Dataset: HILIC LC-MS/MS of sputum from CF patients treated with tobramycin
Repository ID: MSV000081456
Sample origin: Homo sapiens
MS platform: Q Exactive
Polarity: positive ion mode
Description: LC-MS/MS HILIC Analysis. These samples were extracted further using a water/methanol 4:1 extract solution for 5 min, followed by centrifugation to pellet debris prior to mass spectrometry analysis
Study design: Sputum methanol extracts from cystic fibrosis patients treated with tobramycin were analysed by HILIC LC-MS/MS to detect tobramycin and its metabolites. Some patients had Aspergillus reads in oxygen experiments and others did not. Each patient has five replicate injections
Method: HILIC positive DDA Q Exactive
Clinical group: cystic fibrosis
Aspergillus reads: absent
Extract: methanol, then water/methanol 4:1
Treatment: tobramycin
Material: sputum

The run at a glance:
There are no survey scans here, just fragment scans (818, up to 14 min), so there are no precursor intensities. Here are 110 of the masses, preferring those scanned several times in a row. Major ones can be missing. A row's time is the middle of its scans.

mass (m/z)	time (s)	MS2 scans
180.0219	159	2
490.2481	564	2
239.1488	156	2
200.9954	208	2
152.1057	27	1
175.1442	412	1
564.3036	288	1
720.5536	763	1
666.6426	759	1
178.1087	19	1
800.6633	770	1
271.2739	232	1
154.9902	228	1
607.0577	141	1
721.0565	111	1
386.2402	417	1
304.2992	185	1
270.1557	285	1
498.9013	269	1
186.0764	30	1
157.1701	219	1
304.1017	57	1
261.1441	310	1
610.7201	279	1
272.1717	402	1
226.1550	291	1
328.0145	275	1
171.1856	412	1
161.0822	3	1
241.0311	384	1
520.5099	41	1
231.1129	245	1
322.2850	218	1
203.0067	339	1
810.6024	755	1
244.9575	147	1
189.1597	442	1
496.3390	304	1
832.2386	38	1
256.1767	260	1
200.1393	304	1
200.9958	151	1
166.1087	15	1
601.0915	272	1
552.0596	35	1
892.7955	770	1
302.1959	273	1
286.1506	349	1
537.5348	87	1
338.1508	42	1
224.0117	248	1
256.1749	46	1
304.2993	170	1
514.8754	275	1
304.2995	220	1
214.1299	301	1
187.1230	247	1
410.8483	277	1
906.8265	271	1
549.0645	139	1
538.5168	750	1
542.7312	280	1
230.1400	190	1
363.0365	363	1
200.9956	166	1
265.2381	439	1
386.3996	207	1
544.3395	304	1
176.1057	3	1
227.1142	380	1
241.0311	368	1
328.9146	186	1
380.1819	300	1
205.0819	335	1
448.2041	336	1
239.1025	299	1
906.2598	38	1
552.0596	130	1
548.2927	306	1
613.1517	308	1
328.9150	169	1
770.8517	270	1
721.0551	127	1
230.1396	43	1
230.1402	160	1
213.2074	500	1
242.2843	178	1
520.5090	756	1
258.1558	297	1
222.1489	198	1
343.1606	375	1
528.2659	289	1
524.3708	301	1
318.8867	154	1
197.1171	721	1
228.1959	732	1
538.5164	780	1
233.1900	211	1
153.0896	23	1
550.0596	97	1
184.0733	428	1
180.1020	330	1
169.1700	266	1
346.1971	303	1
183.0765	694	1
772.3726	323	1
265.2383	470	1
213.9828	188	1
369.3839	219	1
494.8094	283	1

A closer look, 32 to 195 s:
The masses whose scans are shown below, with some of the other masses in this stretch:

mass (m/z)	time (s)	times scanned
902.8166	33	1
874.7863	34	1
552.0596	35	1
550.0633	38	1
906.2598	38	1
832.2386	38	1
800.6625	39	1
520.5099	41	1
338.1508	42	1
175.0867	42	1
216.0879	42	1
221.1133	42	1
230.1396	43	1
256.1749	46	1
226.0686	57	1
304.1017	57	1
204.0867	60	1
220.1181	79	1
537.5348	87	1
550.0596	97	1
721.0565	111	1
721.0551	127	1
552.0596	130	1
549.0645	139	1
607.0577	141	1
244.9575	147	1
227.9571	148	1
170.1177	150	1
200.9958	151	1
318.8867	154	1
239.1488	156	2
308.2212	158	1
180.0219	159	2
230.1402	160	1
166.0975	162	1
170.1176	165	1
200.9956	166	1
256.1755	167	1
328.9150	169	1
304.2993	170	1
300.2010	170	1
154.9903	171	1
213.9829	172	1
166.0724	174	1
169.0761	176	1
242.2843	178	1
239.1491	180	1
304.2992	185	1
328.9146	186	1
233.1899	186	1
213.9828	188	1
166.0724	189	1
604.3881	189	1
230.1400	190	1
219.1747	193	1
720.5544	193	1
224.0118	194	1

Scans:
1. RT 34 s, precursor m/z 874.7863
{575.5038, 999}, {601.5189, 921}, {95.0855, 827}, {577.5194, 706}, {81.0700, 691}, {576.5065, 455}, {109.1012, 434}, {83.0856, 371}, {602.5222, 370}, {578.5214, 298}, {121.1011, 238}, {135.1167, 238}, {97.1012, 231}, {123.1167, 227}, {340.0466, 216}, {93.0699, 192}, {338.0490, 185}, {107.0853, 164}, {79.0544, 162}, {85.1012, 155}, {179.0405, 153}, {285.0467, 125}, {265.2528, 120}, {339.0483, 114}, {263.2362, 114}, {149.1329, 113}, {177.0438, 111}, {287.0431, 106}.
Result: [M+NH4]+ of TG 52:3, C55H100O6 (rule-based lipid annotation).
Fragment ions: 601.5189: C39H69O4+; 577.5194: C37H69O4+; 575.5038: C37H67O4+; 265.2528: C18H33O+; 263.2362: C18H31O+; 149.1329: C11H17+; 135.1167: C10H15+; 123.1167: C9H15+; 121.1011: C9H13+; 109.1012: C8H13+; 107.0853: C8H11+; 97.1012: C7H13+; 95.0855: C7H11+; 93.0699: C7H9+; 85.1012: C6H13+; 83.0856: C6H11+; 81.0700: C6H9+; 79.0544: C6H7+

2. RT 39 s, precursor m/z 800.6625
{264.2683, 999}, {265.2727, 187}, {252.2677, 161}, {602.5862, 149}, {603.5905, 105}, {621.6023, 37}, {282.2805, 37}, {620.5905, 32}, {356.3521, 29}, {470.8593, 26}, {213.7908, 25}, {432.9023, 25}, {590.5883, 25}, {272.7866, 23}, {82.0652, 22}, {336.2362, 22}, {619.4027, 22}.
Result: C46H90NO9+; most likely C46H89NO9 as [M+H]+. No structure assigned. Estimated probability 0.97.
Fragment ions: 602.5862: C40H76NO2+ loss of C6H14O7; 264.2683: C18H34N+; 252.2677: C17H34N+

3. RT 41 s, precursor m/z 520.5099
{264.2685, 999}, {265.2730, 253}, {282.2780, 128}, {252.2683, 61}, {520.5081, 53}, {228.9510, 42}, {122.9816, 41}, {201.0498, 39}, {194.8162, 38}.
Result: Cer 18:1;O2/16:0, C34H67NO3, [M+H-H2O]+; ceramide by its class-specific fragments.
Fragment ions: 520.5081: C34H66NO2+ (precursor); 282.2780: C18H36NO+; 264.2685: C18H34N+; 252.2683: C17H34N+

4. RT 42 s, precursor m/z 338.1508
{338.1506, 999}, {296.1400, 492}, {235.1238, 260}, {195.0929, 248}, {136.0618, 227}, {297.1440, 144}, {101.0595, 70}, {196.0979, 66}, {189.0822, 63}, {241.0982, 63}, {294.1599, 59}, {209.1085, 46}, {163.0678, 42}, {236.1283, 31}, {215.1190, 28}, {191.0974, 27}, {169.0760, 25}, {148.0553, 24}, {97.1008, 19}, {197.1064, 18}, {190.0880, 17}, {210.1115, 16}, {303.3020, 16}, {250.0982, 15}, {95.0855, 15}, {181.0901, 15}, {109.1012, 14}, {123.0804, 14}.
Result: C16H21FN3O4+; most likely C16H20FN3O4 as [M+H]+. No structure assigned. Estimated probability 0.99. Likely class: Oxazinanes.
Fragment ions: 338.1506: C16H21FN3O4+ (precursor); 296.1400: C14H19FN3O3+ loss of C2H2O; 294.1599: C15H21FN3O2+ loss of CO2; 241.0982: C11H14FN2O3+ loss of C5H7NO; 235.1238: C13H16FN2O+ loss of C3H5NO3; 215.1190: C10H16FN2O2+ loss of C6H5NO2; 209.1085: C11H14FN2O+ loss of C5H7NO3; 195.0929: C10H12FN2O+ loss of C6H9NO3; 191.0974: C11H12FN2+ loss of C5H9NO4; 189.0822: C11H10FN2+ loss of C5H11NO4; 169.0760: C11H9N2+ loss of C5H12FNO4; 148.0553: C9H7FN+ loss of C7H14N2O4; 101.0595: C5H9O2+

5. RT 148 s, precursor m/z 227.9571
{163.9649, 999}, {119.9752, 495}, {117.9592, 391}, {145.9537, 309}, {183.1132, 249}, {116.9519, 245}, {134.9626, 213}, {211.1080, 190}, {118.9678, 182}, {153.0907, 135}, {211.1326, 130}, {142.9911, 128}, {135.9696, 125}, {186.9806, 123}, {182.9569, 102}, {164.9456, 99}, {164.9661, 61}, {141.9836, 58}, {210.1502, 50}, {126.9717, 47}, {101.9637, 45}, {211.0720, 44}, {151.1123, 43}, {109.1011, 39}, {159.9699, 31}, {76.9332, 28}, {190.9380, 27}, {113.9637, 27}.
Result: Likely inorganic or metal-containing ion. Estimated probability 0.65.

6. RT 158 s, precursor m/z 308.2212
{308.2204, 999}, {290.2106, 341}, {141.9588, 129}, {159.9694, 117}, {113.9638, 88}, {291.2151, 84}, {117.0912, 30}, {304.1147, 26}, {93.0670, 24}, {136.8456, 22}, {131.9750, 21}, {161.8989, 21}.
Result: Ion formula probably C18H30NO3+. A better scan would help confirm this.

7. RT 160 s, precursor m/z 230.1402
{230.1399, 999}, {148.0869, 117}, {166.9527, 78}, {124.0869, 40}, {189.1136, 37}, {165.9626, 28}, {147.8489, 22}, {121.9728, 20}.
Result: Ion formula probably C12H16N5+. A better scan would help confirm this. Estimated probability 0.88.
Fragment ions: 230.1399: C12H16N5+ (precursor); 189.1136: C10H13N4+ loss of C2H3N; 148.0869: C8H10N3+ loss of C4H6N2; 124.0869: C6H10N3+ loss of C6H6N2

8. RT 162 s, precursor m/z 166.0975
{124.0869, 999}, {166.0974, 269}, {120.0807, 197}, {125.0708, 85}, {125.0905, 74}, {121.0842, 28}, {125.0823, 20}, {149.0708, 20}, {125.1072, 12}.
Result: C8H12N3O+; most likely C8H11N3O as [M+H]+. No structure assigned. Estimated probability 0.85.
Fragment ions: 166.0974: C8H12N3O+ (precursor); 125.0708: C6H9N2O+ loss of C2H3N; 124.0869: C6H10N3+ loss of C2H2O

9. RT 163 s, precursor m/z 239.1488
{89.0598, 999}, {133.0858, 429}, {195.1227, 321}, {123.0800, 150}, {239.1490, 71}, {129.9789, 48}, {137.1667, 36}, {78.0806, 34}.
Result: Tentatively pentaethylene glycol, OCCOCCOCCOCCOCCO (C10H22O6, [M+H]+). Estimated probability 0.60.
Fragment ions: 239.1490: C10H23O6+ (precursor); 195.1227: C8H19O5+ loss of C2H4O; 133.0858: C6H13O3+ loss of C4H10O3; 123.0800: C8H11O+; 89.0598: C4H9O2+ loss of C6H14O4
Possible structures for C10H22O6 [M+H]+ (probability): pentaethylene glycol, OCCOCCOCCOCCOCCO (0.60); not listed (0.40)

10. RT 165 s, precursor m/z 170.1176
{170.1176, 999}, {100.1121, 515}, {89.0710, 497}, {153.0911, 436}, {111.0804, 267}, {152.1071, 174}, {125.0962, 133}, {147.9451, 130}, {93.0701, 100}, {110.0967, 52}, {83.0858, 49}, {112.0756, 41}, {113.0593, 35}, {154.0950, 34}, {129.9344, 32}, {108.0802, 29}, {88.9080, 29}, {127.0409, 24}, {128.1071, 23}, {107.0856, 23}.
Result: C9H16NO2+; most likely C9H15NO2 as [M+H]+. No structure assigned. Estimated probability 0.85.
Fragment ions: 170.1176: C9H16NO2+ (precursor); 153.0911: C9H13O2+ loss of NH3; 152.1071: C9H14NO+ loss of H2O; 128.1071: C7H14NO+ loss of C2H2O; 125.0962: C8H13O+ loss of CH3NO; 113.0593: C6H9O2+ loss of C3H7N; 112.0756: C6H10NO+ loss of C3H6O; 111.0804: C7H11O+ loss of C2H5NO; 110.0967: C7H12N+ loss of C2H4O2; 108.0802: C7H10N+ loss of C2H6O2; 107.0856: C8H11+ loss of CH5NO2; 100.1121: C6H14N+ loss of C3H2O2; 93.0701: C7H9+ loss of C2H7NO2; 83.0858: C6H11+ loss of C3H5NO2

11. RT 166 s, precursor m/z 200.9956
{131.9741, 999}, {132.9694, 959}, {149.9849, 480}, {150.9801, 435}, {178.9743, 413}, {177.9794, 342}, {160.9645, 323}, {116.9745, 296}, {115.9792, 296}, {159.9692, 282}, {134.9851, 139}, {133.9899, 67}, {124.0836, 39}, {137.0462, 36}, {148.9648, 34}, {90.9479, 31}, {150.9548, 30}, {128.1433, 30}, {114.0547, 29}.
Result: Likely inorganic or metal-containing ion. Estimated probability 0.80.

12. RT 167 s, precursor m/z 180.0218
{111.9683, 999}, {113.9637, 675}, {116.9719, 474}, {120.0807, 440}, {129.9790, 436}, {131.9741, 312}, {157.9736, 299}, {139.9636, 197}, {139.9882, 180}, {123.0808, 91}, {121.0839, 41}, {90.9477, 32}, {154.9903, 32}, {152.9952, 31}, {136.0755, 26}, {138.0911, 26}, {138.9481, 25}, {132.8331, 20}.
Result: Likely inorganic or metal-containing ion. Estimated probability 0.80.

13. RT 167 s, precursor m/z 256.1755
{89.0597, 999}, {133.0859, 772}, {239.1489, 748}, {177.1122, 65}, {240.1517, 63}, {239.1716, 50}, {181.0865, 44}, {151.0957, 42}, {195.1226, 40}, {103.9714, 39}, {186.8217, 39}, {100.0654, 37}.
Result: [M+NH4]+ of C10H22O6; probably pentaethylene glycol, OCCOCCOCCOCCOCCO or a near isomer. Estimated probability 0.75.
Fragment ions: 239.1489: C10H23O6+ loss of NH3; 177.1122: C8H17O4+; 151.0957: C6H15O4+ loss of C4H11NO2; 133.0859: C6H13O3+; 89.0597: C4H9O2+
Possible structures for C10H22O6 [M+NH4]+ (probability): pentaethylene glycol, OCCOCCOCCOCCOCCO (0.45); not listed (0.55)

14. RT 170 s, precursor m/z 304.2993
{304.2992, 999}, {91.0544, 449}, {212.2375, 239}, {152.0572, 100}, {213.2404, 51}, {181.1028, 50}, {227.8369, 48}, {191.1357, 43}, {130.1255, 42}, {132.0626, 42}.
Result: [M]+ of C21H38N; probably Benzododecinium, CCCCCCCCCCCC[N+](C)(C)Cc1ccccc1 or a near isomer. Estimated probability 0.84.
Fragment ions: 304.2992: C21H38N+ (precursor); 212.2375: C14H30N+ loss of C7H8; 91.0544: C7H7+

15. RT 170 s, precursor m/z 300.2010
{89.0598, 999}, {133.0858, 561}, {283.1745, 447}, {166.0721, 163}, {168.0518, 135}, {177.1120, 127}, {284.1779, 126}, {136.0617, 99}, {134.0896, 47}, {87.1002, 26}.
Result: Likely Hexaethylene glycol, OCCOCCOCCOCCOCCOCCO (C12H26O7, [M+NH4]+). Estimated probability 0.70.
Fragment ions: 283.1745: C12H27O7+ loss of NH3; 133.0858: C6H13O3+ (piece *CCOCCOCCO); 89.0598: C4H9O2+ (piece *CCOCCO)
Possible structures for C12H26O7 [M+NH4]+ (probability): Hexaethylene glycol, OCCOCCOCCOCCOCCOCCO (0.70); not listed (0.30)

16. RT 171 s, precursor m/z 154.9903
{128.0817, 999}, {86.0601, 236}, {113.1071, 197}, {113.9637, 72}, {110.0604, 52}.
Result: No formula scored well. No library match.

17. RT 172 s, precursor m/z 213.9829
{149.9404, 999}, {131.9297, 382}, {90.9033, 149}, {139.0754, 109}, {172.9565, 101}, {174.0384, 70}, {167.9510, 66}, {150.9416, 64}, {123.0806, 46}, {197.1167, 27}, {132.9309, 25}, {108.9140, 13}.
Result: Likely inorganic or metal-containing ion. Estimated probability 0.80.

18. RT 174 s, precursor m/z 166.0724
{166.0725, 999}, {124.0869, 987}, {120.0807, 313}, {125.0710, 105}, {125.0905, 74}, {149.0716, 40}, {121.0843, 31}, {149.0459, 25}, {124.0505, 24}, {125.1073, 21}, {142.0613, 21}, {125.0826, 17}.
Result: Ion formula probably C6H8N5O+.

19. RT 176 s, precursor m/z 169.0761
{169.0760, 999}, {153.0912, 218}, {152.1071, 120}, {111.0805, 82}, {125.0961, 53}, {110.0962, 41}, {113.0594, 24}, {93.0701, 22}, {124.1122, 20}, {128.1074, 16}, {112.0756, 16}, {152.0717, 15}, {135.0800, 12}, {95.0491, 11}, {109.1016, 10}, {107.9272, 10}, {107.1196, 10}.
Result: By mass alone: 93.0701 C7H9+. No formula scored well. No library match.

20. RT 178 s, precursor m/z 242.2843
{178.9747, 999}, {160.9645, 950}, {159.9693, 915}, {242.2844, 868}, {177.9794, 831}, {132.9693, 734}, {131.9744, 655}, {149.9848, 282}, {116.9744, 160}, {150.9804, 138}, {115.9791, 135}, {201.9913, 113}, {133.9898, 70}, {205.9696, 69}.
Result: Likely inorganic or metal-containing ion. Estimated probability 0.80.

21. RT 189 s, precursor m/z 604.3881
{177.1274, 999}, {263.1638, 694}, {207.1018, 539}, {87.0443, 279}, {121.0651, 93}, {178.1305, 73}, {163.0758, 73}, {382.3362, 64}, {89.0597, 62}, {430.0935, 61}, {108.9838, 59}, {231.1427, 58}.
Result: Likely Cc1cc(CCC(=O)OCCOCCOCCOC(=O)CCc2cc(C)c(O)c(C(C)(C)C)c2)cc(C(C)(C)C)c1O (C34H50O8, [M+NH4]+). Estimated probability 0.84.
Fragment ions: 263.1638: C16H23O3+ (piece *CCOC(=O)CCc1cc(C)c(O)c(C(C)(C)C)c1); 207.1018: C12H15O3+; 177.1274: C12H17O+ (piece *Cc1cc(C)c(O)c(C(C)(C)C)c1); 163.0758: C10H11O2+; 121.0651: C8H9O+; 87.0443: C4H7O2+
Possible structures for C34H50O8 [M+NH4]+ (probability): Cc1cc(CCC(=O)OCCOCCOCCOC(=O)CCc2cc(C)c(O)c(C(C)(C)C)c2)cc(C(C)(C)C)c1O (0.84); not listed (0.16)

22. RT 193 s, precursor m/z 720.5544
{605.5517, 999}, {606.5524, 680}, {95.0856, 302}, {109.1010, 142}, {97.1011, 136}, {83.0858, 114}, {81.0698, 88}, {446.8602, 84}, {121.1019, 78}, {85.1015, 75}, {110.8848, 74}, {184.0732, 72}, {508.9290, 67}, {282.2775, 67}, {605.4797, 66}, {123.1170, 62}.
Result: Ion formula C39H79NO8P+; adduct and structure open. Estimated probability 0.99. Likely class: Glycerophospholipids.
Fragment ions: 184.0732: C5H15NO4P+; 123.1170: C9H15+; 121.1019: C9H13+; 109.1010: C8H13+; 97.1011: C7H13+; 95.0856: C7H11+; 85.1015: C6H13+; 83.0858: C6H11+; 81.0698: C6H9+

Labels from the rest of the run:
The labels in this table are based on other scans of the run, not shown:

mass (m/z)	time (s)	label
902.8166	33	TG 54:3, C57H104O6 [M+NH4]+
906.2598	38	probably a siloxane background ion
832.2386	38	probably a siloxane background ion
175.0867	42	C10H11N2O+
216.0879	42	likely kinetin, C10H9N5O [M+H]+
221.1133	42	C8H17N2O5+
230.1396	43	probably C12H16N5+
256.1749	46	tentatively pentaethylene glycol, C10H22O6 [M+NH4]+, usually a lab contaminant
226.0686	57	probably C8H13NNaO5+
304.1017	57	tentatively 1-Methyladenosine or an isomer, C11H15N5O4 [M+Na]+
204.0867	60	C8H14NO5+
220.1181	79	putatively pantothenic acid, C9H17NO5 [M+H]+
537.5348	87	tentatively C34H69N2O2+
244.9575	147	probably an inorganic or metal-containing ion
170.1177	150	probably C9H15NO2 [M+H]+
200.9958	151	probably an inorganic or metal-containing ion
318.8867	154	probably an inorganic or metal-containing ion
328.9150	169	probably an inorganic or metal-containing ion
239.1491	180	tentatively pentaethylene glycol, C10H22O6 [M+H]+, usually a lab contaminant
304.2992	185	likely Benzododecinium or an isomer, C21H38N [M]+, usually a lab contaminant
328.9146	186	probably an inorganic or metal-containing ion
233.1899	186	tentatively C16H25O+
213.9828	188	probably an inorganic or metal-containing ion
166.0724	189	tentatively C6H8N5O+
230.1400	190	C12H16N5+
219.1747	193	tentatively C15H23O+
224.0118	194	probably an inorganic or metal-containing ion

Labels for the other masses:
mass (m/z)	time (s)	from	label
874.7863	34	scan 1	TG 52:3, C55H100O6 [M+NH4]+
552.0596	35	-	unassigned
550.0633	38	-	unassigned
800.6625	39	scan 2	probably C46H89NO9 [M+H]+
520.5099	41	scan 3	Cer 18:1;O2/16:0, C34H67NO3 [M+H-H2O]+
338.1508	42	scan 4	probably C16H20FN3O4 [M+H]+
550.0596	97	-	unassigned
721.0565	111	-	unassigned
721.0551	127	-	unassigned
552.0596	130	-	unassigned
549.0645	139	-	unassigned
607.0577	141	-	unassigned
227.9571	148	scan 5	probably an inorganic or metal-containing ion
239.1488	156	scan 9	tentatively pentaethylene glycol, C10H22O6 [M+H]+, usually a lab contaminant
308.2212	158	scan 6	tentatively C18H30NO3+
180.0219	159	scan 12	probably an inorganic or metal-containing ion
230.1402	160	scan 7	tentatively C12H16N5+
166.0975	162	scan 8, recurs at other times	probably C8H11N3O [M+H]+ (perhaps background, or a peak's tail)
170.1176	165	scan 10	probably C9H15NO2 [M+H]+
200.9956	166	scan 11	probably an inorganic or metal-containing ion
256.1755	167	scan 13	likely pentaethylene glycol or an isomer, C10H22O6 [M+NH4]+, usually a lab contaminant
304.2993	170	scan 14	likely Benzododecinium or an isomer, C21H38N [M]+, usually a lab contaminant
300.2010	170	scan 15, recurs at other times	likely Hexaethylene glycol, C12H26O7 [M+NH4]+, usually a lab contaminant (perhaps background, or a peak's tail)
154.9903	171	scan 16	unassigned
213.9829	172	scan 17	probably an inorganic or metal-containing ion
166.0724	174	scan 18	tentatively C6H8N5O+
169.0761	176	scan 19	unassigned
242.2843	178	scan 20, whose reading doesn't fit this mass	unassigned
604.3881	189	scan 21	likely Cc1cc(CCC(=O)OCCOCCOCCOC(=O)CCc2cc(C)c(O)c(C(C)(C)C)c2)cc(C(C)(C)C)c1O, C34H50O8 [M+NH4]+, usually a lab contaminant
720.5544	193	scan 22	C39H79NO8P+